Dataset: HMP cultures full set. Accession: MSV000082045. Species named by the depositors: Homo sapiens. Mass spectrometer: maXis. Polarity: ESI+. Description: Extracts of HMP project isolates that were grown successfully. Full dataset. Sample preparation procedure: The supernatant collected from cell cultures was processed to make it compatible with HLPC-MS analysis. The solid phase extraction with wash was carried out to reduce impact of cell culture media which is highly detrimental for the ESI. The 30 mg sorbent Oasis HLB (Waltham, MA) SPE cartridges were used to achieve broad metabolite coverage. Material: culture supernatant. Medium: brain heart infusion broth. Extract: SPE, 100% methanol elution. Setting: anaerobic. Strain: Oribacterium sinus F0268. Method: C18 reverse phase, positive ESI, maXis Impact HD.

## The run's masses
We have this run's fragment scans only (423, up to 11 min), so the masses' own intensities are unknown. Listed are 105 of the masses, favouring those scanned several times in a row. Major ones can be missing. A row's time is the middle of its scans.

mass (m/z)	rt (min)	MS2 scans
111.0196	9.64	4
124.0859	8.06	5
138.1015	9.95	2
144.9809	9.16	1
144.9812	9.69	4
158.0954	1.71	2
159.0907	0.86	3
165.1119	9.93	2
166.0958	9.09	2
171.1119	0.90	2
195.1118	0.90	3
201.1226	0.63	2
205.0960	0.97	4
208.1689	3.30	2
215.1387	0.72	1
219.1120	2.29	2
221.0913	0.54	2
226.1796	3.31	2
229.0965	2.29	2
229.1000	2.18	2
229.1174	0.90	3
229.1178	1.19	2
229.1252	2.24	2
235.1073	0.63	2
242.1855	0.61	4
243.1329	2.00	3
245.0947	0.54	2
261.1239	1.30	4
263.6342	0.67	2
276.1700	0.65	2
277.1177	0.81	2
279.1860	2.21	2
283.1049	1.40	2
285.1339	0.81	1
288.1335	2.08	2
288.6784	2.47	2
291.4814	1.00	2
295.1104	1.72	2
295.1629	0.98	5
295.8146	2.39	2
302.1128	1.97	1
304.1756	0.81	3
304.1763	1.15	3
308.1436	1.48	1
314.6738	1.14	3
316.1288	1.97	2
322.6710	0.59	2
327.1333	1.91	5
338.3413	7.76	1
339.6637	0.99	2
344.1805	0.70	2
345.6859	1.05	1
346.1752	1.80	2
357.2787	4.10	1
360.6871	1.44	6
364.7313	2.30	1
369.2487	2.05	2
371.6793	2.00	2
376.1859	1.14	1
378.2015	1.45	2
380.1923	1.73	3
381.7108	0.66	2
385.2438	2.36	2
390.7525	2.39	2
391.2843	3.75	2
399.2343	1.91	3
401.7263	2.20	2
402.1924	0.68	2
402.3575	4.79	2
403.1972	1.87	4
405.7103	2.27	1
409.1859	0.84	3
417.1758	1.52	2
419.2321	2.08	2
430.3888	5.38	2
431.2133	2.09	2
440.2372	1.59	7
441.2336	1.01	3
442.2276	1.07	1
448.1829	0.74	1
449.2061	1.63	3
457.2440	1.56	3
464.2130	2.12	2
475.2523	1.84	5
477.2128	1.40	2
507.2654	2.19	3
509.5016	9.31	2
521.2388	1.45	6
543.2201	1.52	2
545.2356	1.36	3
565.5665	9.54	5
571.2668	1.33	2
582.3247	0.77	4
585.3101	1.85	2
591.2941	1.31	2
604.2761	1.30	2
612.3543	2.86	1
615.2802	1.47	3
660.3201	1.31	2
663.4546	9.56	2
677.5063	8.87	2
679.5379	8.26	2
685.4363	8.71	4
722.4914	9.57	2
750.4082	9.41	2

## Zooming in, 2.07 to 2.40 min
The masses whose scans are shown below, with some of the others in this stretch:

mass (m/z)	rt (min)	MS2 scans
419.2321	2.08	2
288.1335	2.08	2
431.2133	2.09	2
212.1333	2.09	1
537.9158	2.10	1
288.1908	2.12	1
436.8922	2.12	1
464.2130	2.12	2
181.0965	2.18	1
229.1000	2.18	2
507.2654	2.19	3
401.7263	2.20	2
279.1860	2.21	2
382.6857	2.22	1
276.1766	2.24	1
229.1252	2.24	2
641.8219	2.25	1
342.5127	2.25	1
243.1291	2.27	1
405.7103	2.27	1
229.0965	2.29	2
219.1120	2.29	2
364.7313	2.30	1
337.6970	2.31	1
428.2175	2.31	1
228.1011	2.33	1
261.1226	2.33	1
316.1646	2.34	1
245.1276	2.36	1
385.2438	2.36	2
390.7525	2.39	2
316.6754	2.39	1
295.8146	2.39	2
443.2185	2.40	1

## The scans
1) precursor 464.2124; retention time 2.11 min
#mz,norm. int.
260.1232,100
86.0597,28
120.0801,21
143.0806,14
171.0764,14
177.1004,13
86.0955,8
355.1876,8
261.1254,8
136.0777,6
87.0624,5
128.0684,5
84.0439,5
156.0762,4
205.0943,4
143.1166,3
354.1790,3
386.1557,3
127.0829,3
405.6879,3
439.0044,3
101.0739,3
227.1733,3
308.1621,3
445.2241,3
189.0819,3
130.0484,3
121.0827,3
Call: Ion C21H30N5O7+, likely [M+H]+ of C21H29N5O7; structure open. (p = 0.94).
Fragment ions: 84.0439 C4H6NO+; 86.0597 C4H8NO+; 86.0955 C5H12N+; 120.0801 C8H10N+; 143.0806 C6H11N2O2+; 171.0764 C7H11N2O3+; 260.1232 C10H18N3O5+
Ranked candidates for C21H29N5O7 [M+H]+: CC(NC(=O)CNC(=O)C1CC(O)CN1C(=O)C(Cc1ccccc1)NC(=O)CN)C(=O)O (in silico) 0.18; not listed 0.82

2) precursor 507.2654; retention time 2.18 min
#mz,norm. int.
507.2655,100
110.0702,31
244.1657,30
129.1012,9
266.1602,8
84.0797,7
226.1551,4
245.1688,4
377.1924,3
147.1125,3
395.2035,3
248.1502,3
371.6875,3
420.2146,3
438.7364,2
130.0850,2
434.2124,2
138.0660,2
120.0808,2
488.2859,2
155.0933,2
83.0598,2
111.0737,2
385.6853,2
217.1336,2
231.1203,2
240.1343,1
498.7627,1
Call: Low-mass fragments fit 120.0808 C8H10N+, 84.0797 C5H10N+, 83.0598 C4H7N2+. Commonly read as 84.0797 (lysine or pipecolate immonium), though other structures fit. Formula: undetermined. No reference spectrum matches.

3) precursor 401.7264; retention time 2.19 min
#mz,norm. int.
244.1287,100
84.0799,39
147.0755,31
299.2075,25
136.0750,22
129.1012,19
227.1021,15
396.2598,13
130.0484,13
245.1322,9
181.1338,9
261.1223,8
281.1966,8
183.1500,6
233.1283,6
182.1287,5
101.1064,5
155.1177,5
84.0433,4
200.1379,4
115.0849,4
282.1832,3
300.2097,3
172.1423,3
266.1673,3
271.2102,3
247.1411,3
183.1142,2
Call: Low-mass fragments fit 147.0755 C5H11N2O3+, 101.1064 C5H13N2+, 84.0799 C5H10N+. Commonly read as 84.0799 (lysine or pipecolate immonium), though other structures fit. Formula: undetermined. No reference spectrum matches.

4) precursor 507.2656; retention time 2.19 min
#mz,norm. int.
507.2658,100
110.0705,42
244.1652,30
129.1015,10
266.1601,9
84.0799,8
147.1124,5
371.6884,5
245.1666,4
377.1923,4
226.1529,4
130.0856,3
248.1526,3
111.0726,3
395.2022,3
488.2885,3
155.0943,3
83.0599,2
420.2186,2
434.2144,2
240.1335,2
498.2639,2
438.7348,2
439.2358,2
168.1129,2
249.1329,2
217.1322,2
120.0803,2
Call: Low-mass fragments fit 84.0799 C5H10N+, 83.0599 C4H7N2+. Commonly read as 84.0799 (lysine or pipecolate immonium), though other structures fit. Formula: undetermined. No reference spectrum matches.

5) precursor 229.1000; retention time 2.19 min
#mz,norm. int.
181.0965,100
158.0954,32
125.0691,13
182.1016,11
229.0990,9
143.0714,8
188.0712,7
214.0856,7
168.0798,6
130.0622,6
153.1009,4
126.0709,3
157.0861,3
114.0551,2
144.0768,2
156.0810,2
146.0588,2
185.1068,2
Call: Tentatively cyclo(methionylpropyl), CSCCC1NC(=O)C2CCCN2C1=O or a related isomer (C10H16N2O2S, [M+H]+). This scan alone may not settle the call. (p = 0.55).
Fragment ions: 153.1009 C8H13N2O+ (loss of C2H4OS); 181.0965 C9H13N2O2+ (loss of CH4S); 229.0990 C10H17N2O2S+ (precursor)

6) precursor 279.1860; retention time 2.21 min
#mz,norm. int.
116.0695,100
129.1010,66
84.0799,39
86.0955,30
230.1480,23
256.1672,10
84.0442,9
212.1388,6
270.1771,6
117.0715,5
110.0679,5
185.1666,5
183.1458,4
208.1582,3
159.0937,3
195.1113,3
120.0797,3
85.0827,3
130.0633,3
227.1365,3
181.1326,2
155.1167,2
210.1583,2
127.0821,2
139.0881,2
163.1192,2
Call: Tentative composition C19H23N2+. This scan alone may not settle the call. Some main peaks are unassigned, so the spectrum may be mixed.

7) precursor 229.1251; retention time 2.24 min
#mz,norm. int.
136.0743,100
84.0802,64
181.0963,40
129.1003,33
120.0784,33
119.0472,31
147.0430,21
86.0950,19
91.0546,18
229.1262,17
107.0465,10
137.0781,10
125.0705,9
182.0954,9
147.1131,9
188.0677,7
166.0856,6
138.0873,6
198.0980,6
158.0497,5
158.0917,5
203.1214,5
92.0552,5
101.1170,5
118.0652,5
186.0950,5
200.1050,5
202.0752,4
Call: Formula: undetermined. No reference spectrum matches.

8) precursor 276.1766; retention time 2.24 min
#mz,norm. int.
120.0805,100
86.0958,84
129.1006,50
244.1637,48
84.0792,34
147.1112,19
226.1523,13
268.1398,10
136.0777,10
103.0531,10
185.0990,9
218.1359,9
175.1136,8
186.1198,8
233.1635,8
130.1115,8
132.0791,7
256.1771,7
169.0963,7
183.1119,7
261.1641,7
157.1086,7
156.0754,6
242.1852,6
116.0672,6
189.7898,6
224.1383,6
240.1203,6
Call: Low-mass fragments fit 120.0805 C8H10N+, 86.0958 C5H12N+. Commonly read as 120.0805 (phenylalanine immonium), 86.0958 (leucine or isoleucine immonium), though other structures fit. Formula: undetermined. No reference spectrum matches.

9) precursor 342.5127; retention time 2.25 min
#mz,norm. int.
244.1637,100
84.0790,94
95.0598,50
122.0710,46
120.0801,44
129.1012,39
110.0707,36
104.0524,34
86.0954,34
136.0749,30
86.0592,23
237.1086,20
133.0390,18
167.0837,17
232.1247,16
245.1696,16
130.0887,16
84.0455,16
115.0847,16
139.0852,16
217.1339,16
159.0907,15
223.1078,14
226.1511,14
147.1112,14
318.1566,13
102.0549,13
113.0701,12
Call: Low-mass fragments fit 120.0801 C8H10N+, 113.0701 C5H9N2O+, 102.0549 C4H8NO2+, 95.0598 C5H7N2+, 86.0954 C5H12N+, 86.0592 C4H8NO+. Commonly read as 120.0801 (phenylalanine immonium), 86.0954 (leucine or isoleucine immonium), though other structures fit. Formula: undetermined. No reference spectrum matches.

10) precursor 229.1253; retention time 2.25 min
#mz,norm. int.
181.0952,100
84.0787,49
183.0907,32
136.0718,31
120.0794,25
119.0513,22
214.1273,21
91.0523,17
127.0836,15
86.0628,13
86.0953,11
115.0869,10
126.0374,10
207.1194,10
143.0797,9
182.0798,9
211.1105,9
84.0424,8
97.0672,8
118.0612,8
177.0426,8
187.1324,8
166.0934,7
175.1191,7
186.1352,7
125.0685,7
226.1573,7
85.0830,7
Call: Formula: undetermined. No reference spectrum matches.

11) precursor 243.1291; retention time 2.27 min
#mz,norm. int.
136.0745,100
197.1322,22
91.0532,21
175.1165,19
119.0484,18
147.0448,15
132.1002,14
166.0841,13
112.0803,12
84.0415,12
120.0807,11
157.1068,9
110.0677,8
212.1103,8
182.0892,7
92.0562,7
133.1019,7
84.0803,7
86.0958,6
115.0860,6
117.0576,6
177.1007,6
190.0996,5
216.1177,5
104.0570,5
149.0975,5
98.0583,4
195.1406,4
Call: Low-mass fragments fit 120.0807 C8H10N+, 115.0860 C5H11N2O+, 86.0958 C5H12N+, 84.0803 C5H10N+. Formula: undetermined. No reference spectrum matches.

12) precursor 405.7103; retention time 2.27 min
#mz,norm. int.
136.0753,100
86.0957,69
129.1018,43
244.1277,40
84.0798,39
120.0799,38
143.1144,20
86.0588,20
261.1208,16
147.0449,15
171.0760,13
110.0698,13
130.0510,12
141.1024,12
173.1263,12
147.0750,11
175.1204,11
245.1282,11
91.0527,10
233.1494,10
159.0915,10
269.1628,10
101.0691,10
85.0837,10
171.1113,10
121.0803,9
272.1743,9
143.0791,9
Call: Low-mass fragments fit 147.0750 C5H11N2O3+, 141.1024 C7H13N2O+, 120.0799 C8H10N+, 86.0957 C5H12N+, 86.0588 C4H8NO+, 84.0798 C5H10N+. Commonly read as 120.0799 (phenylalanine immonium), 86.0957 (leucine or isoleucine immonium), 84.0798 (lysine or pipecolate immonium), though other structures fit. Formula: undetermined. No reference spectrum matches.

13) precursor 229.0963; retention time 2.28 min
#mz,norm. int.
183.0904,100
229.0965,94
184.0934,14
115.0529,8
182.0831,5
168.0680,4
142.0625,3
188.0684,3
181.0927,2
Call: [M+H]+ of C13H12N2O2, probably CC1=NC(C(=O)O)Cc2c1[nH]c1ccccc21. (p = 0.72).
Fragment ions: 115.0529 C9H7+ (loss of C4H6N2O2); 183.0904 C12H11N2+ (loss of CH2O2); 229.0965 C13H13N2O2+ (precursor)
Ranked candidates for C13H12N2O2 [M+H]+: CC1=NC(C(=O)O)Cc2c1[nH]c1ccccc21 0.72; not listed 0.28

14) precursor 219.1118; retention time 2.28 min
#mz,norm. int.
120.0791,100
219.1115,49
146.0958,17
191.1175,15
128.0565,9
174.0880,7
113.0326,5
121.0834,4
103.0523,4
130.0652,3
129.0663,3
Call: The ion is C12H15N2O2+. This scan alone may not settle the call. Some main peaks are unassigned, so the spectrum may be mixed.

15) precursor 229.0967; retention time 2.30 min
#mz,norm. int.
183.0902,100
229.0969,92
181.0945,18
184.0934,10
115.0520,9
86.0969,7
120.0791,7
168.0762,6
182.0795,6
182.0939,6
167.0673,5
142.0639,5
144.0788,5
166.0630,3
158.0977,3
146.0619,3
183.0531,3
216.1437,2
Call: Tentatively CC1=NC(C(=O)O)Cc2c1[nH]c1ccccc21 (C13H12N2O2, [M+H]+). This scan alone may not settle the call. (p = 0.67).
Fragment ions: 142.0639 C10H8N+ (loss of C3H5NO2); 183.0902 C12H11N2+ (loss of CH2O2); 229.0969 C13H13N2O2+ (precursor)
Ranked candidates for C13H12N2O2 [M+H]+: CC1=NC(C(=O)O)Cc2c1[nH]c1ccccc21 0.67; not listed 0.33

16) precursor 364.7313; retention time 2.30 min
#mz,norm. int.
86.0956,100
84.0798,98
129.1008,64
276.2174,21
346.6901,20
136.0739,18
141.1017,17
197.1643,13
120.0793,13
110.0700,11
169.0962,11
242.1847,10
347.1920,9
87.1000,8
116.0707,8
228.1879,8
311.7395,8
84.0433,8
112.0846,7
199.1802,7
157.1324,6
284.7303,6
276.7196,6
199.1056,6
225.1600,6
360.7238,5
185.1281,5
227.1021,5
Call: Low-mass fragments fit 116.0707 C5H10NO2+, 86.0956 C5H12N+, 84.0798 C5H10N+. Commonly read as 86.0956 (leucine or isoleucine immonium), 84.0798 (lysine or pipecolate immonium), though other structures fit. Formula: undetermined. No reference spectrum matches.

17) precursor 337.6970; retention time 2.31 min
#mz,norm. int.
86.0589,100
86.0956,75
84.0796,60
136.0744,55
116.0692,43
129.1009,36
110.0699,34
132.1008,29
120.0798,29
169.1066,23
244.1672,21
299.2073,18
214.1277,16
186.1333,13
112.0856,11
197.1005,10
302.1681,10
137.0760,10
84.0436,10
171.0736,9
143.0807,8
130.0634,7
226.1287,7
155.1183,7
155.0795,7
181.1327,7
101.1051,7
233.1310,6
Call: Low-mass fragments fit 116.0692 C5H10NO2+, 86.0956 C5H12N+, 86.0589 C4H8NO+, 84.0796 C5H10N+. Commonly read as 86.0956 (leucine or isoleucine immonium), 84.0796 (lysine or pipecolate immonium), though other structures fit. Formula: undetermined. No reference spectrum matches.

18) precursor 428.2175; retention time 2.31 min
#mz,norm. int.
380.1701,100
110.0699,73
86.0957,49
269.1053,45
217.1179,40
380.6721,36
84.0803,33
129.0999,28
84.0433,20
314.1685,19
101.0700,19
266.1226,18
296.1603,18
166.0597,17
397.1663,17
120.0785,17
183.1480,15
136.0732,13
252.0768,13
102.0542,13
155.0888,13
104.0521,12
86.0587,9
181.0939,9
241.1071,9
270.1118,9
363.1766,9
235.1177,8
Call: Low-mass fragments fit 102.0542 C4H8NO2+, 101.0700 C4H9N2O+, 86.0957 C5H12N+, 86.0587 C4H8NO+, 84.0803 C5H10N+. Commonly read as 86.0957 (leucine or isoleucine immonium), 84.0803 (lysine or pipecolate immonium), though other structures fit. Tentative formulas, best first: C23H30N3O5+, score 0.33. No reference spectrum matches.

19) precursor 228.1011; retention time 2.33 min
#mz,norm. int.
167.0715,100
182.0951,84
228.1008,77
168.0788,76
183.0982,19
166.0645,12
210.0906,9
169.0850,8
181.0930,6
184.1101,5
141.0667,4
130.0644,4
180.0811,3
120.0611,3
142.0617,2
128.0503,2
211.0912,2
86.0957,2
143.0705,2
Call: Ion C14H14NO2+, likely [M+H]+ of C14H13NO2; structure open. (p = 0.94).
Fragment ions: 166.0645 C12H8N+ (loss of C2H6O2); 167.0715 C12H9N+•; 182.0951 C13H12N+ (loss of CH2O2); 184.1101 C13H14N+ (loss of CO2); 210.0906 C14H12NO+ (loss of H2O); 228.1008 C14H14NO2+ (precursor)
Ranked candidates for C14H13NO2 [M+H]+: 2-(3,4-dihydro-2H-carbazol-2-yl)acetic acid, O=C(O)CC1C=C2N=c3ccccc3=C2CC1 0.19; not listed 0.81

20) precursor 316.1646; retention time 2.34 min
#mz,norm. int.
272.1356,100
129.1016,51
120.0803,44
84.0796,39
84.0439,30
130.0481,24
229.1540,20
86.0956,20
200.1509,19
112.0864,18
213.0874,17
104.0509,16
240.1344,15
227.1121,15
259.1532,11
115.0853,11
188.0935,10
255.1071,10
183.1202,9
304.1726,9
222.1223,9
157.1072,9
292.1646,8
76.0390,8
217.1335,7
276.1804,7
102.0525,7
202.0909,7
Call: Low-mass fragments fit 120.0803 C8H10N+, 115.0853 C5H11N2O+, 86.0956 C5H12N+, 84.0796 C5H10N+, 84.0439 C4H6NO+, 76.0390 C2H6NO2+. Commonly read as 120.0803 (phenylalanine immonium), 86.0956 (leucine or isoleucine immonium), 84.0796 (lysine or pipecolate immonium), though other structures fit. Formula: undetermined. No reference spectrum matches.

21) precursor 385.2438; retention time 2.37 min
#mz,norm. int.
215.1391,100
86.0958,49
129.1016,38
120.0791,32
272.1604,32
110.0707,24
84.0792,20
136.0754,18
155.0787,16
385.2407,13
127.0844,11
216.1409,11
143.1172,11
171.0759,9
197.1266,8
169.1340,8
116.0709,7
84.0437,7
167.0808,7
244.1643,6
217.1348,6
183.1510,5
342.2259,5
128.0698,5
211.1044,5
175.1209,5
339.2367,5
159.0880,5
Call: Ion C18H33N4O5+, likely [M+H]+ of C18H32N4O5; structure open. (p = 0.70).
Fragment ions: 84.0437 C4H6NO+; 86.0958 C5H12N+; 110.0707 C5H8N3+; 116.0709 C5H10NO2+; 128.0698 C6H10NO2+; 129.1016 C6H13N2O+; 136.0754 C8H10NO+; 143.1172 C7H15N2O+; 159.0880 C5H11N4O2+; 167.0808 C8H11N2O2+; 169.1340 C9H17N2O+; 171.0759 C7H11N2O3+; 197.1266 C10H17N2O2+ (loss of C8H16N2O3); 211.1044 C5H15N4O5+ (loss of C13H18); 215.1391 C10H19N2O3+ (loss of C8H14N2O2); 244.1643 C11H22N3O3+ (loss of C7H11NO2); 272.1604 C12H22N3O4+ (loss of C6H11NO); 339.2367 C17H31N4O3+ (loss of CH2O2); 385.2407 C18H33N4O5+ (precursor)

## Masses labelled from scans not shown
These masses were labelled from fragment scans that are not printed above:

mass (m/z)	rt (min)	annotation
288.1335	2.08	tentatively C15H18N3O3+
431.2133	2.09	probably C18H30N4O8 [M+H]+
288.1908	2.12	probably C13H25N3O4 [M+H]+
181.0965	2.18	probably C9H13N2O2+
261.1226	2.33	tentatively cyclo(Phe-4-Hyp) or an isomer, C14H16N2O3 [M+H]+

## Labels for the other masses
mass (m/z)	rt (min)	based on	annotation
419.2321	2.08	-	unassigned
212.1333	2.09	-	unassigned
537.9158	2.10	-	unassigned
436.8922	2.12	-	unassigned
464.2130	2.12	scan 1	probably C21H29N5O7 [M+H]+
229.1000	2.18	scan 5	tentatively cyclo(methionylpropyl) or an isomer, C10H16N2O2S [M+H]+
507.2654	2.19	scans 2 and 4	unassigned
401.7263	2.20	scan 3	unassigned
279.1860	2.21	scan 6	tentatively C19H23N2+ (the spectrum may be mixed)
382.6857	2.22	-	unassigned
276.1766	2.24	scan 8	unassigned
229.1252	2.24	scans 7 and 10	unassigned
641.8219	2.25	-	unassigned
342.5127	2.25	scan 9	unassigned
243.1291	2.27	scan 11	unassigned
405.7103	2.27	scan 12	unassigned
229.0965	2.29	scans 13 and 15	likely CC1=NC(C(=O)O)Cc2c1[nH]c1ccccc21, C13H12N2O2 [M+H]+
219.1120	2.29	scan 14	probably C12H15N2O2+ (the spectrum may be mixed)
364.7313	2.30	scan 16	unassigned
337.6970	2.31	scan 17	unassigned
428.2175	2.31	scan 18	unassigned
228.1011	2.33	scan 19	probably C14H13NO2 [M+H]+
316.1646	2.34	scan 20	unassigned
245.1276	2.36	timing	probably [M+NH4]+ of the molecule that gives 228.1011 (C14H13NO2)
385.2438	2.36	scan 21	probably C18H32N4O5 [M+H]+
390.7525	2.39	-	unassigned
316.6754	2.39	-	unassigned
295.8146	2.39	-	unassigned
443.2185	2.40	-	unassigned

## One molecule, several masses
- At 2.33 min, 2 masses probably come from one molecule, C14H13NO2: 228.1011 [M+H]+ and 245.1276 [M+NH4]+.